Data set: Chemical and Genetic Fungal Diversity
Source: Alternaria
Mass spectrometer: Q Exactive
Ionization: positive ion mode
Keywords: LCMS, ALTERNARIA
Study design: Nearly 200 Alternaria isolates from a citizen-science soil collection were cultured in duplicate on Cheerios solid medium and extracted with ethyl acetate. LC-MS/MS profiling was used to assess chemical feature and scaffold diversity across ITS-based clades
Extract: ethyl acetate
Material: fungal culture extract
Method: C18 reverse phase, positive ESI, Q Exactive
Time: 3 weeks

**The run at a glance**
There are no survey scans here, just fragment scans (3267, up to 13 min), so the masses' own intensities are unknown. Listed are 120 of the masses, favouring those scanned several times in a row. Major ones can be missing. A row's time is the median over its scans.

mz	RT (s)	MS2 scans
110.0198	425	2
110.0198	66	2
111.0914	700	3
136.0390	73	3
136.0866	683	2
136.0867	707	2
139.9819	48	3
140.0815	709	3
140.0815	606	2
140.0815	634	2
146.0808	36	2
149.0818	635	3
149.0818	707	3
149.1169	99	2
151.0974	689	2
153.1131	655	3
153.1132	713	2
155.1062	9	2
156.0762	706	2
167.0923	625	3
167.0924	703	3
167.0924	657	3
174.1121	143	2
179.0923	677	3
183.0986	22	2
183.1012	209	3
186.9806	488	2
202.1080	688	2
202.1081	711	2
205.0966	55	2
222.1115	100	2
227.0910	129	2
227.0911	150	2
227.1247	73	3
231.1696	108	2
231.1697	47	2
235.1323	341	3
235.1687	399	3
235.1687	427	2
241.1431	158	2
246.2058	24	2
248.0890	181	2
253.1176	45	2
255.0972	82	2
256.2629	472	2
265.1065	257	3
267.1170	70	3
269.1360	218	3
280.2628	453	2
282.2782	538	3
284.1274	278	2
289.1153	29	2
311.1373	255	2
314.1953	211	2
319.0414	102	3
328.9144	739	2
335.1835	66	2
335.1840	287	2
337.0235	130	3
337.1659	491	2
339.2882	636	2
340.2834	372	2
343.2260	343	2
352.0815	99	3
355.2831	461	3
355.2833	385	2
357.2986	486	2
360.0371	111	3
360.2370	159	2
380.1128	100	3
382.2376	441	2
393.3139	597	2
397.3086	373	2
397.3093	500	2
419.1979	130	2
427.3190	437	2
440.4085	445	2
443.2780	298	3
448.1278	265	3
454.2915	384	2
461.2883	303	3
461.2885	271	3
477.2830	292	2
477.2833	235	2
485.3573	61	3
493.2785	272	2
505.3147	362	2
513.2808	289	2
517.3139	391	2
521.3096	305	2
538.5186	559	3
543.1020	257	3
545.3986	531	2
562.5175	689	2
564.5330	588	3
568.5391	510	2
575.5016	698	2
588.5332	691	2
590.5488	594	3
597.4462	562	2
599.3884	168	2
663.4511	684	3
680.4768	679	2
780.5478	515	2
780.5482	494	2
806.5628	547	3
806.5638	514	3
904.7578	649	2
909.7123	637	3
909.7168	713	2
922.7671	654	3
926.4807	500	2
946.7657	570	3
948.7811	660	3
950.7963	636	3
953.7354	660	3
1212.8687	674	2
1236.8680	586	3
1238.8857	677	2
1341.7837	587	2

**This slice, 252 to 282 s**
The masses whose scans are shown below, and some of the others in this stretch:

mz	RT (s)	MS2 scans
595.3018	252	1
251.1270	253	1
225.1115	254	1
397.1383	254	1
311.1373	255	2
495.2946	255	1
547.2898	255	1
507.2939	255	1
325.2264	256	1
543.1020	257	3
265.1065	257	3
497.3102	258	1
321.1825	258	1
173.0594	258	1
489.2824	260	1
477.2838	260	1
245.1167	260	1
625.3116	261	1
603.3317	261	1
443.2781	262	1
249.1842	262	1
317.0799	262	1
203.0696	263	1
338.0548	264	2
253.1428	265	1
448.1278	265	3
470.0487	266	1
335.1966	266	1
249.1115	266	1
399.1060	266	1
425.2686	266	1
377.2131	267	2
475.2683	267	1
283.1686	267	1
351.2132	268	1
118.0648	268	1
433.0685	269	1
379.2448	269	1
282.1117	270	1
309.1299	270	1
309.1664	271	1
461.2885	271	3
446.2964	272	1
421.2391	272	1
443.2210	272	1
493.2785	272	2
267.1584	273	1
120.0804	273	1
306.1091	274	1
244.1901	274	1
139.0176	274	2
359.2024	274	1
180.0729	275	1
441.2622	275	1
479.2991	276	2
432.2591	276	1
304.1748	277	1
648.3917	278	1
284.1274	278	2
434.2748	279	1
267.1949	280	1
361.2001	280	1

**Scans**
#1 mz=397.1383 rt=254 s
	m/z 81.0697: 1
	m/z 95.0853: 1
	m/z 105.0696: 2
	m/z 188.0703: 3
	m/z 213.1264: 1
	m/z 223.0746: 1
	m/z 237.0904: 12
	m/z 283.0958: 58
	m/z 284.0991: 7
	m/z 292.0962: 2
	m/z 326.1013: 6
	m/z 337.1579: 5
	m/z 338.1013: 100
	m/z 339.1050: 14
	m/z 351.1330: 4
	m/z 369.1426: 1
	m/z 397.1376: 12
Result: Best ion formula, uncertain: C21H21N2O6+.
Peaks:
237.0904 = C16H13O2+ (loss of C5H8N2O4)
283.0958 = C17H15O4+ (loss of C4H6N2O2)
326.1013 = C18H16NO5+ (loss of C3H5NO)
338.1013 = C19H16NO5+ (loss of C2H5NO)
351.1330 = C20H19N2O4+ (loss of CH2O2)
397.1376 = C21H21N2O6+ (precursor)

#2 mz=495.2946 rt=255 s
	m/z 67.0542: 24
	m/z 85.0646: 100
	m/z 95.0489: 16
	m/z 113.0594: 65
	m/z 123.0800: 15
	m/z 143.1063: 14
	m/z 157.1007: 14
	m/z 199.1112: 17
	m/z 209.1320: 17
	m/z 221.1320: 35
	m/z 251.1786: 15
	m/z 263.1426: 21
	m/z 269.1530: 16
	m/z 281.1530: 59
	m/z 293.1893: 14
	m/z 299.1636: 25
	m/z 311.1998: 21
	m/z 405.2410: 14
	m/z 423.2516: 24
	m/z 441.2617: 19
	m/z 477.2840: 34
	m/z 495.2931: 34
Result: Ion C27H43O8+, likely [M+H]+ of C27H42O8; structure open.
Peaks:
67.0542 = C5H7+
85.0646 = C5H9O+
95.0489 = C6H7O+
113.0594 = C6H9O2+
123.0800 = C8H11O+
143.1063 = C8H15O2+
157.1007 = C12H13+
199.1112 = C14H15O+
209.1320 = C16H17+
221.1320 = C17H17+
251.1786 = C19H23+
263.1426 = C19H19O+
269.1530 = C18H21O2+
405.2410 = C27H33O3+
423.2516 = C27H35O4+
441.2617 = C27H37O5+ (loss of 3 H2O)
477.2840 = C27H41O7+ (loss of H2O)
495.2931 = C27H43O8+ (precursor)

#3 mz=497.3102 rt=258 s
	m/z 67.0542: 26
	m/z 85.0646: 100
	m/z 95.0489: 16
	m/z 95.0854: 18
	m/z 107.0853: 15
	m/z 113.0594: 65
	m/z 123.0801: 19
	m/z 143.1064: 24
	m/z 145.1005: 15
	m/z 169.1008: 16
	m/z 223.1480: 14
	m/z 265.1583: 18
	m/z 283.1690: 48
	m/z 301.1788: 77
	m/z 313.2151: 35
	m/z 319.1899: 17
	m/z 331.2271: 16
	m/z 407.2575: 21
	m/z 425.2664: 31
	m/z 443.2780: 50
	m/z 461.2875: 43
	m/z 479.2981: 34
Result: Ion C27H45O8+, likely [M+H]+ of C27H44O8; structure open.
Peaks:
67.0542 = C5H7+
85.0646 = C5H9O+
95.0489 = C6H7O+
95.0854 = C7H11+
107.0853 = C8H11+
113.0594 = C6H9O2+
123.0801 = C8H11O+
143.1064 = C8H15O2+
145.1005 = C11H13+
169.1008 = C13H13+
223.1480 = C17H19+
265.1583 = C19H21O+
319.1899 = C19H27O4+ (loss of C8H18O4)
331.2271 = C21H31O3+ (loss of C6H14O5)
407.2575 = C27H35O3+
425.2664 = C27H37O4+
443.2780 = C27H39O5+ (loss of 3 H2O)
461.2875 = C27H41O6+ (loss of 2 H2O)
479.2981 = C27H43O7+ (loss of H2O)

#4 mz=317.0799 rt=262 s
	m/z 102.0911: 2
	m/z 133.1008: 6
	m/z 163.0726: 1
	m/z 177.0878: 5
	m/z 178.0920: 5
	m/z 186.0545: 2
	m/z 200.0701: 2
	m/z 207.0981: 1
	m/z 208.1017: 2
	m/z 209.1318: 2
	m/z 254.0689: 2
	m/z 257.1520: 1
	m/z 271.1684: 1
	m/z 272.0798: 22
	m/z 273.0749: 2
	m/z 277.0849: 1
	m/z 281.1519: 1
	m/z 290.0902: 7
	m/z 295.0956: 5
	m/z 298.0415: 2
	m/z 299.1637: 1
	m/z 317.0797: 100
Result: Best ion formula, uncertain: C20H13O4+. This ion alone may not settle the call.

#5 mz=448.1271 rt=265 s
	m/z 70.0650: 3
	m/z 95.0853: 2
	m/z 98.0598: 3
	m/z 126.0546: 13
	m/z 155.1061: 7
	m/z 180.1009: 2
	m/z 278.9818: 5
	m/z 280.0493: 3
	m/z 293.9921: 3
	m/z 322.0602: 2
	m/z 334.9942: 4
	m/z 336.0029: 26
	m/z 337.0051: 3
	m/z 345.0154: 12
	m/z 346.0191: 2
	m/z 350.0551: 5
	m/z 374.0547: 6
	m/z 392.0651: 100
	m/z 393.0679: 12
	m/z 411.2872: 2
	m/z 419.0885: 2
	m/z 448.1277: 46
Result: Likely metal adduct ion.

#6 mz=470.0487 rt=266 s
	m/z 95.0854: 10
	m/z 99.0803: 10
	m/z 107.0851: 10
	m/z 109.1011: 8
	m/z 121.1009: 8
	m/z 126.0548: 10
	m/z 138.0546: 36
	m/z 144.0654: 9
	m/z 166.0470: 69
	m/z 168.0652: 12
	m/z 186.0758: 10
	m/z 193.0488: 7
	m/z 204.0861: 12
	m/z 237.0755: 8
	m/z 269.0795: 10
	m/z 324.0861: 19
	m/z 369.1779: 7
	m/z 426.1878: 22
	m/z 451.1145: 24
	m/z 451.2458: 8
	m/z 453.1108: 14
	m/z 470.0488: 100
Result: Low-mass fragments fit 168.0652 C8H10NO3+, 144.0654 C6H10NO3+, 138.0546 C7H8NO2+, 126.0548 C6H8NO2+, 109.1011 C8H13+, 107.0851 C8H11+, 99.0803 C6H11O+, 95.0854 C7H11+.

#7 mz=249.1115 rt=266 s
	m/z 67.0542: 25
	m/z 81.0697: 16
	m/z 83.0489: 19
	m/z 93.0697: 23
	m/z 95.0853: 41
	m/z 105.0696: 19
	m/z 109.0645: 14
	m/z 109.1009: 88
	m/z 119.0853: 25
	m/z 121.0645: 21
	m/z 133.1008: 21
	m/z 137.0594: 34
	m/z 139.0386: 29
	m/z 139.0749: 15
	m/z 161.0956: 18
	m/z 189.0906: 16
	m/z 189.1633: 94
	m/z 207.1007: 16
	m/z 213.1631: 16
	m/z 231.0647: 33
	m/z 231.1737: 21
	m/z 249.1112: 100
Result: Ion formula C14H17O4+; adduct and structure open.
Peaks:
67.0542 = C5H7+ (loss of C9H10O4)
81.0697 = C6H9+ (loss of C8H8O4)
83.0489 = C5H7O+ (loss of C9H10O3)
93.0697 = C7H9+ (loss of C7H8O4)
95.0853 = C7H11+ (loss of C7H6O4)
105.0696 = C8H9+ (loss of C6H8O4)
109.0645 = C7H9O+ (loss of C7H8O3)
109.1009 = C8H13+ (loss of C6H4O4)
119.0853 = C9H11+ (loss of C5H6O4)
121.0645 = C8H9O+ (loss of C6H8O3)
133.1008 = C10H13+ (loss of C4H4O4)
137.0594 = C8H9O2+ (loss of C6H8O2)
139.0386 = C7H7O3+ (loss of C7H10O)
139.0749 = C8H11O2+ (loss of C6H6O2)
161.0956 = C11H13O+ (loss of C3H4O3)
189.0906 = C12H13O2+ (loss of C2H4O2)
207.1007 = C12H15O3+ (loss of C2H2O)
249.1112 = C14H17O4+ (precursor)
Structure candidates for C14H16O4 [M+H]+, most likely first:
6% Mycorradicin, CC(C=CC(=O)O)=CC=CC=C(C)C=CC(=O)O
5% Creolophin D, C=C1C(O)C2OC23CC2C4OC4(C)C(=O)C2C13C
89% something else

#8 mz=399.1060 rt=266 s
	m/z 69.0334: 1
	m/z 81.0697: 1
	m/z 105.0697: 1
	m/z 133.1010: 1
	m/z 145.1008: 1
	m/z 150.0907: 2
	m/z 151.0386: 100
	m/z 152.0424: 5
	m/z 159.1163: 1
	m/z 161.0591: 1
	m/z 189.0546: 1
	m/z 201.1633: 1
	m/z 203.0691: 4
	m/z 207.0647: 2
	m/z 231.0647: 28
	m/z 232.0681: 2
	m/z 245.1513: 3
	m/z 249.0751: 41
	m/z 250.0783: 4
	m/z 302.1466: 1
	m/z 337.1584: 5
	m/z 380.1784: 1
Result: Tentatively Mitorubrinol, Cc1cc(O)cc(O)c1C(=O)OC1(C)C(=O)C=C2C=C(C=CCO)OC=C2C1=O or a related isomer (C21H18O8, [M+H]+).
Peaks:
151.0386 = C8H7O3+
231.0647 = C13H11O4+ (loss of C8H8O4)
249.0751 = C13H13O5+ (loss of C8H6O3)
Structure candidates, most likely first:
40% Mitorubrinol, Cc1cc(O)cc(O)c1C(=O)OC1(C)C(=O)C=C2C=C(C=CCO)OC=C2C1=O as [M+H]+
4% Montagnuphilone A, Cc1cc(O)cc(O)c1C(=O)OC1CC2=C(COC(C=CC(=O)O)=C2)C(=O)C1(C)O as [M+H-H2O]+
56% something else

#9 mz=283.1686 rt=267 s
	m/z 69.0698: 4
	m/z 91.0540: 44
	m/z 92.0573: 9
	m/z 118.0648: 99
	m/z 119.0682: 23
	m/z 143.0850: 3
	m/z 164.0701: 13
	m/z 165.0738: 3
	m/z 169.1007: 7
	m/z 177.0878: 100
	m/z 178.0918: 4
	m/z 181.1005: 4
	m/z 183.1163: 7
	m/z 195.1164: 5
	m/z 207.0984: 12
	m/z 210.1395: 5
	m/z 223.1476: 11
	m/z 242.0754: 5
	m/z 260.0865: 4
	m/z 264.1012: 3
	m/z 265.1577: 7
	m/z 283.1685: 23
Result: Ion formula C19H23O2+; adduct and structure open. A better scan would help confirm this. Some main peaks are unassigned, so the spectrum may be mixed.

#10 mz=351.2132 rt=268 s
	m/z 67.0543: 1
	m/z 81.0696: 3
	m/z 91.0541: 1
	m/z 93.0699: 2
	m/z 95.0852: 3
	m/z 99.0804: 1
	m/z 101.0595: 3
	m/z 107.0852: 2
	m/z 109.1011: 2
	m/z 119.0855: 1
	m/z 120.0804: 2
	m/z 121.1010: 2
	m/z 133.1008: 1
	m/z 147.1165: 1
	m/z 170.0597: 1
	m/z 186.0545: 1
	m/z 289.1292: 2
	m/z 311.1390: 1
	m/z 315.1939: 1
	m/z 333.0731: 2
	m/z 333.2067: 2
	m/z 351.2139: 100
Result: Low-mass fragments fit 147.1165 C11H15+, 133.1008 C10H13+, 120.0804 C8H10N+, 119.0855 C9H11+, 109.1011 C8H13+, 107.0852 C8H11+, 101.0595 C5H9O2+, 99.0804 C6H11O+, 95.0852 C7H11+, 93.0699 C7H9+, 91.0541 C7H7+, 81.0696 C6H9+, 67.0543 C5H7+. Often a marker: 120.0804 (phenylalanine immonium), 91.0541 (benzyl or tropylium); isomers are possible.

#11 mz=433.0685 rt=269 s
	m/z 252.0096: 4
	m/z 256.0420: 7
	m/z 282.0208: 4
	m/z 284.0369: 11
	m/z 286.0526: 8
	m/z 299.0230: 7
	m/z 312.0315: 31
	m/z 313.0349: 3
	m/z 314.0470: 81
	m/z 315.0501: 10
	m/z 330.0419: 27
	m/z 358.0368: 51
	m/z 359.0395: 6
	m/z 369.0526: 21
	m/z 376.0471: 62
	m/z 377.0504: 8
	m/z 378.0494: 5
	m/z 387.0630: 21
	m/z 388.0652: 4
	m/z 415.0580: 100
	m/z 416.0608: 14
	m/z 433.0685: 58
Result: Probably not a sample metabolite as such: iron adduct ion, FeC18H21N2O7+.

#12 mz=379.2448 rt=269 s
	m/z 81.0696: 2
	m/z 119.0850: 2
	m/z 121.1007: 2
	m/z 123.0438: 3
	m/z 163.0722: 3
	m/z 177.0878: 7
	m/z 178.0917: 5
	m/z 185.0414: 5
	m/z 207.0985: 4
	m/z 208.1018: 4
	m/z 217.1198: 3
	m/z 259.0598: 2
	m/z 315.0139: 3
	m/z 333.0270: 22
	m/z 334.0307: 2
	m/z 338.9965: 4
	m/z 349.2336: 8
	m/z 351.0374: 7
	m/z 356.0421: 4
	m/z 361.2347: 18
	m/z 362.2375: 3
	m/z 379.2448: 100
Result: Ion C20H36NaO5+, likely [M+Na]+ of C20H36O5; structure open.

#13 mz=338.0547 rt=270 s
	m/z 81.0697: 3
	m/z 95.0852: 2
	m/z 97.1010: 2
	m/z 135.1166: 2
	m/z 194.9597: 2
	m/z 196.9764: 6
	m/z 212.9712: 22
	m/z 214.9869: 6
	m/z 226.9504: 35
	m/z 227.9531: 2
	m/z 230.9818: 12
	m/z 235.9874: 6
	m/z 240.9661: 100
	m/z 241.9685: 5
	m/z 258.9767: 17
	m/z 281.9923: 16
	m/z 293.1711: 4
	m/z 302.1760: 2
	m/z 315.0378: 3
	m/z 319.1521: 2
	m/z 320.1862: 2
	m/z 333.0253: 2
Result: Likely inorganic or metal-containing ion.

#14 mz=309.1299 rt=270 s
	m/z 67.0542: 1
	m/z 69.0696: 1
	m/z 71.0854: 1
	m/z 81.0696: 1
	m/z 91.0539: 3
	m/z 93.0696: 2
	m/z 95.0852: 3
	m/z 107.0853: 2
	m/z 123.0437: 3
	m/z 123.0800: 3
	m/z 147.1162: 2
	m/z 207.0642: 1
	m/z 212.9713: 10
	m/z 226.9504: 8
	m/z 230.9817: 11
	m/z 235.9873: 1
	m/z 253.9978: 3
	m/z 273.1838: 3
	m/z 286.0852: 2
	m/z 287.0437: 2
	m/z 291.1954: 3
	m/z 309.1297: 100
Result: Best ion formula, uncertain: C14H22NaO6+. A better scan would help confirm this.

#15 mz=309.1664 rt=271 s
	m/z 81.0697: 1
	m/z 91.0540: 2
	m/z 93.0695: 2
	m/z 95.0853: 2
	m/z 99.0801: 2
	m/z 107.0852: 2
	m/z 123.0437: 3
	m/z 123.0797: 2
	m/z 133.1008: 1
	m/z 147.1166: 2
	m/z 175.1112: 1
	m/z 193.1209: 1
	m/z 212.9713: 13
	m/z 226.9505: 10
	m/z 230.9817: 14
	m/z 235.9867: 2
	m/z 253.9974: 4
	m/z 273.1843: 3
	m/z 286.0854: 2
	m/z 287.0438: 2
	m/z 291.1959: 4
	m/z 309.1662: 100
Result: Best ion formula, uncertain: C15H26NaO5+. This spectrum alone may not be enough to confirm it.

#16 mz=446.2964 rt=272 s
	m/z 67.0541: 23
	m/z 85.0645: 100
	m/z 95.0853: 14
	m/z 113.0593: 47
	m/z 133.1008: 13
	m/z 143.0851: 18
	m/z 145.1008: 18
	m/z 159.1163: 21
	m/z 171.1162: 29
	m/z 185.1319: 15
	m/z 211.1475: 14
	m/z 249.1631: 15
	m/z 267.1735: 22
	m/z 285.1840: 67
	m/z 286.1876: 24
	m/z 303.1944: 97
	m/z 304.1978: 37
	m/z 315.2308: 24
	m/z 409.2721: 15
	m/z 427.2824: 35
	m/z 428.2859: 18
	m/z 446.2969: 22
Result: Ion C27H41O5+, likely [M+H]+ of C27H40O5; structure open. What was isolated is the M+1 isotope of that ion.

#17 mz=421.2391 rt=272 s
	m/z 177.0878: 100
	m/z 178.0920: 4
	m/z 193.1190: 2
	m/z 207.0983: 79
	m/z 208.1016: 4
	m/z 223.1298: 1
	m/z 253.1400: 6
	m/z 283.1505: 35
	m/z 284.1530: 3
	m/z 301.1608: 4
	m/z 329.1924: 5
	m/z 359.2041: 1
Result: [M+H]+ of C16H32N6O7, probably COCOCN(COC)c1nc(N(COC)COC)nc(N(COC)COC)n1. Class: Organonitrogen compounds.
Peaks:
177.0878 = C7H9N6+
207.0983 = C8H11N6O+
329.1924 = C13H25N6O4+ (loss of C3H8O3)
Structure candidates for C16H32N6O7 [M+H]+, most likely first:
76% COCOCN(COC)c1nc(N(COC)COC)nc(N(COC)COC)n1
24% something else

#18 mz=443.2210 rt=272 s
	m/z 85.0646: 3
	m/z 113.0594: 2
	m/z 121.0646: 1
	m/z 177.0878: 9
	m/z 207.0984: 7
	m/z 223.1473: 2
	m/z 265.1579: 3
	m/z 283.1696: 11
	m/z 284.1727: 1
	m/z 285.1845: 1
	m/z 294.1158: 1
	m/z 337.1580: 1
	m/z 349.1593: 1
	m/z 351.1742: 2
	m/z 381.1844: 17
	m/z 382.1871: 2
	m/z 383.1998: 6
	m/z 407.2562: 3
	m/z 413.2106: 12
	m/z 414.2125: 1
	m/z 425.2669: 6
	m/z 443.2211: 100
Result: Appears at about the same time as scan 17, and together they fit one molecule, C16H32N6O7, as [M+H]+ there and [M+Na]+ here. Tentatively COCOCN(COC)c1nc(N(COC)COC)nc(N(COC)COC)n1 or a related isomer (C16H32N6O7, [M+Na]+).
Peaks:
85.0646 = C5H9O+
113.0594 = C6H9O2+
121.0646 = C8H9O+
294.1158 = C10H17N5NaO4+ (loss of C6H15NO3)
337.1580 = C12H22N6NaO4+ (loss of C4H10O3)
351.1742 = C13H24N6NaO4+ (loss of C3H8O3)
381.1844 = C14H26N6NaO5+ (loss of C2H6O2)
383.1998 = C14H28N6NaO5+ (loss of C2H4O2)
413.2106 = C15H30N6NaO6+ (loss of CH2O)
443.2211 = C16H32N6NaO7+ (precursor)
Structure candidates for C16H32N6O7 [M+Na]+, most likely first:
20% COCOCN(COC)c1nc(N(COC)COC)nc(N(COC)COC)n1
4% COCN(COC)c1nc(N(COC)COC)nc(N(COC)COCCO)n1 (in silico)
76% something else

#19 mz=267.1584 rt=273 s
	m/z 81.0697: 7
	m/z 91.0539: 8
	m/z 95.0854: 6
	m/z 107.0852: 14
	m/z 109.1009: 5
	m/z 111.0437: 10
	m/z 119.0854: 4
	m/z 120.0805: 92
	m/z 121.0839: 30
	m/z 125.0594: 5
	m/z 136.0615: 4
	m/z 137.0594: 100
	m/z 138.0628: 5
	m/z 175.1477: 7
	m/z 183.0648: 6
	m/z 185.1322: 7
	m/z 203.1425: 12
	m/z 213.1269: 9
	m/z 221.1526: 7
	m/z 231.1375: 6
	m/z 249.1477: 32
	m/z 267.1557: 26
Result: Neutral losses: H2O to 249.1477, CH2O2 + H2O to 203.1425. Low-mass fragments fit 137.0594 C8H9O2+, 125.0594 C7H9O2+, 120.0805 C8H10N+, 111.0437 C6H7O2+, 109.1009 C8H13+, 107.0852 C8H11+, 95.0854 C7H11+, 91.0539 C7H7+, 81.0697 C6H9+. Often a marker: 120.0805 (phenylalanine immonium); isomers are possible.

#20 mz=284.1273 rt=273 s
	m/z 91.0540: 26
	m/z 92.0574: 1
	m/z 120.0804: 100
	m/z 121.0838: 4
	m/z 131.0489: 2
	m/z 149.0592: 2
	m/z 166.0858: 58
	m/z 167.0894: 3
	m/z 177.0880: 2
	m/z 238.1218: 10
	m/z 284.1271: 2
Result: [M+H]+ of C17H17NO3; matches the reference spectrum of c1ccccc1CC(NC(=O)Cc1ccccc1)C(=O)O. Regioisomers cannot be ruled out by MS2. Compound class: Carboxylic acids and derivatives.
Peaks:
91.0540 = C7H7+ benzyl/tropylium
120.0804 = C8H10N+ phenylalanine immonium
131.0489 = C9H7O+ (loss of C8H11NO2)
149.0592 = C9H9O2+ (loss of C8H9NO)
166.0858 = C9H12NO2+ (loss of C8H6O)
238.1218 = C16H16NO+ (loss of CH2O2)
284.1271 = C17H18NO3+ (precursor)

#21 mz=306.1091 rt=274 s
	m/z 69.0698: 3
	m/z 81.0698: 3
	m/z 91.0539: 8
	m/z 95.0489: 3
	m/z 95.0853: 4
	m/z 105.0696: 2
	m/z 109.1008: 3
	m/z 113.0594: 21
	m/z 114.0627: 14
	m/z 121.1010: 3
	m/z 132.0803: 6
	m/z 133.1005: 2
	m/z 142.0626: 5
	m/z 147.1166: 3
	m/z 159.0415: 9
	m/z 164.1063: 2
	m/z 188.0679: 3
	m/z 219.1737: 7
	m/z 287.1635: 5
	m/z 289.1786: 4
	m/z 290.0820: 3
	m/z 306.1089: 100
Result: Appears at about the same time as scan 20, and the two masses fit one molecule, C17H17NO3, as [M+H]+ there and [M+Na]+ here. [M+Na]+ of C17H17NO3, probably O=C(Cc1ccccc1)NC(Cc1ccccc1)C(=O)O. Class: Carboxylic acids and derivatives. This ion alone may not settle the call.
Peaks:
69.0698 = C5H9+
81.0698 = C6H9+
91.0539 = C7H7+ benzyl/tropylium
95.0489 = C6H7O+
95.0853 = C7H11+
105.0696 = C8H9+
109.1008 = C8H13+ (loss of C9H4NNaO3)
113.0594 = C6H9O2+ (loss of C11H8NNaO)
132.0803 = C9H10N+ (loss of C8H7NaO3)
133.1005 = C10H13+ (loss of C7H4NNaO3)
142.0626 = C8H9NNa+ (loss of C9H8O3)
147.1166 = C11H15+ (loss of C6H2NNaO3)
159.0415 = C8H8NaO2+ (loss of C9H9NO)
164.1063 = C10H14NO+ (loss of C7H3NaO2)
188.0679 = C9H11NNaO2+ (loss of C8H6O)
306.1089 = C17H17NNaO3+ (precursor)

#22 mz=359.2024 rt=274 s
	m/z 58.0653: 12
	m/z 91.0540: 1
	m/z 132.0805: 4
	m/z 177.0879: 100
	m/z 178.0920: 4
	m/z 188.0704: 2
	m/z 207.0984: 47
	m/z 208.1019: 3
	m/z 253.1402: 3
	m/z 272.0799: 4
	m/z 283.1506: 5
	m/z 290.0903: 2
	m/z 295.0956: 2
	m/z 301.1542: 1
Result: Ion formula C14H27N6O5+; adduct and structure open.
Peaks:
58.0653 = C3H8N+
132.0805 = C9H10N+
177.0879 = C7H9N6+
283.1506 = C11H19N6O3+ (loss of C3H8O2)

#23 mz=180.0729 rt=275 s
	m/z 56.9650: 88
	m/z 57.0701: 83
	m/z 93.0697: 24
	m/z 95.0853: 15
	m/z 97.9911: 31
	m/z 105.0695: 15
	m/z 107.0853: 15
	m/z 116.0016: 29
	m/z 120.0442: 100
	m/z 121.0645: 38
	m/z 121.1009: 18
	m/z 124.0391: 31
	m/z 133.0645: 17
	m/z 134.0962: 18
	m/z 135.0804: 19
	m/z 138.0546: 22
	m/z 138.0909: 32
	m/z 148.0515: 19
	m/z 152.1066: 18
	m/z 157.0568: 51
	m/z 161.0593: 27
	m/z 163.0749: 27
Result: Best ion formula, uncertain: C10H11O3+. What was isolated is the M+1 isotope of that ion.

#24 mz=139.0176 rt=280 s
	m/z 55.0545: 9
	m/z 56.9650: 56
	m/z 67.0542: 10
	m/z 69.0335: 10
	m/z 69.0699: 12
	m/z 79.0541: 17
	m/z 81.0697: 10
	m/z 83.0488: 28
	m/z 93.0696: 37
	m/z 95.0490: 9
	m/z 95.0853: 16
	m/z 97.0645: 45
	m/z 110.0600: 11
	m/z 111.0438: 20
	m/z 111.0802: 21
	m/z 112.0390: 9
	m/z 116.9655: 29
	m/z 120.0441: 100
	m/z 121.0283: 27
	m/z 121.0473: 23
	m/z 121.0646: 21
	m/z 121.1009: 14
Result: Probably not a sample metabolite as such: calcium adduct ion, CaC4H7N2O+. A better scan would help confirm this.

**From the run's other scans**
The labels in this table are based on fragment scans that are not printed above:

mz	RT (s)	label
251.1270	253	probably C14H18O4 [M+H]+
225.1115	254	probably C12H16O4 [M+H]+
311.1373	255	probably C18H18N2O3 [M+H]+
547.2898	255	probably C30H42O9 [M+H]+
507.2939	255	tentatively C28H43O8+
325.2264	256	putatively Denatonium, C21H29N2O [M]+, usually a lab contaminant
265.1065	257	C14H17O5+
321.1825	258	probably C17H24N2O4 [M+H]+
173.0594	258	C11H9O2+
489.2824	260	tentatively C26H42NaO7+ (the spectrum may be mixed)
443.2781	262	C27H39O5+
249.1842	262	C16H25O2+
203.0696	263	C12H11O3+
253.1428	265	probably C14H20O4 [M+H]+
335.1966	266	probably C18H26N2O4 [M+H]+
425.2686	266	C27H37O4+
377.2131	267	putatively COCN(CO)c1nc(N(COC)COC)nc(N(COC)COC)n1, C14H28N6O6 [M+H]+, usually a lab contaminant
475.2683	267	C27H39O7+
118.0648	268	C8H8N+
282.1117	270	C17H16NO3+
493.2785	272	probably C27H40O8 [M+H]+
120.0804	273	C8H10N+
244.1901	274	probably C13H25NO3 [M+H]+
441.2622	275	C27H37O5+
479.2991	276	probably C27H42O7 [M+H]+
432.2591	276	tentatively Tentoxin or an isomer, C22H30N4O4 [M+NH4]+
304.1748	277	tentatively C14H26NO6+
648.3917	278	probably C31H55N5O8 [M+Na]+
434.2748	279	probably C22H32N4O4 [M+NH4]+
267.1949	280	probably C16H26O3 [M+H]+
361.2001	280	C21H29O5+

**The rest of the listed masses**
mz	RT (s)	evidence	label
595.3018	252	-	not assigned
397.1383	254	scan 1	tentatively C21H21N2O6+
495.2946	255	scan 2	probably C27H42O8 [M+H]+
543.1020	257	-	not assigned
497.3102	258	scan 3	probably C27H44O8 [M+H]+
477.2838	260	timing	probably [M+H-H2O]+ of the molecule that gives 495.2946 (C27H42O8)
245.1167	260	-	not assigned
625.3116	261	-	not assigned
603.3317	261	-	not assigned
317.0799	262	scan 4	tentatively C20H13O4+
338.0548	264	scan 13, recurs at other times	probably an inorganic or metal-containing ion (perhaps background, or a peak's tail)
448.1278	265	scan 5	probably a metal adduct ion
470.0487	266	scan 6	not assigned
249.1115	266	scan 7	C14H17O4+
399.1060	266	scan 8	tentatively Mitorubrinol or an isomer, C21H18O8 [M+H]+
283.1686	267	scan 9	probably C19H23O2+ (the spectrum may be mixed)
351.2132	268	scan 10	not assigned
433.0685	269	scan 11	probably an iron adduct ion
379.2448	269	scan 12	probably C20H36O5 [M+Na]+
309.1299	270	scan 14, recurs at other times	tentatively C14H22NaO6+ (perhaps background, or a peak's tail)
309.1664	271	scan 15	tentatively C15H26NaO5+
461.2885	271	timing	probably [M+H-H2O]+ of the molecule that gives 479.2991 (C27H42O7)
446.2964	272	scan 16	perhaps an isotope peak of C27H41O5+
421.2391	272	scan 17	likely COCOCN(COC)c1nc(N(COC)COC)nc(N(COC)COC)n1, C16H32N6O7 [M+H]+, usually a lab contaminant
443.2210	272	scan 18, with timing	probably [M+Na]+ of the molecule that gives 421.2391 (likely COCOCN(COC)c1nc(N(COC)COC)nc(N(COC)COC)n1), usually a lab contaminant
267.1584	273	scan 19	not assigned
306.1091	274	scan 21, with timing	probably [M+Na]+ of the molecule that gives 284.1274 (putatively O=C(Cc1ccccc1)NC(Cc1ccccc1)C(=O)O)
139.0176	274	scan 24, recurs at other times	probably a calcium adduct ion (perhaps background, or a peak's tail)
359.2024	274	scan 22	C14H27N6O5+
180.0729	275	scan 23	perhaps an isotope peak of C10H11O3+
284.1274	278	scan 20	putatively O=C(Cc1ccccc1)NC(Cc1ccccc1)C(=O)O, C17H17NO3 [M+H]+

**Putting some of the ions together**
- At 255 s, 2 masses probably come from one molecule, C27H42O8: 495.2946 [M+H]+ and 477.2838 [M+H-H2O]+.
- At 272 s, 2 masses probably come from one molecule, likely COCOCN(COC)c1nc(N(COC)COC)nc(N(COC)COC)n1 (C16H32N6O7), usually a lab contaminant: 421.2391 [M+H]+ and 443.2210 [M+Na]+.
- At 276 s, 2 masses probably come from one molecule, C27H42O7: 479.2991 [M+H]+ and 461.2885 [M+H-H2O]+.
- At 278 s, 2 masses probably come from one molecule, putatively O=C(Cc1ccccc1)NC(Cc1ccccc1)C(=O)O (C17H17NO3): 284.1274 [M+H]+ and 306.1091 [M+Na]+.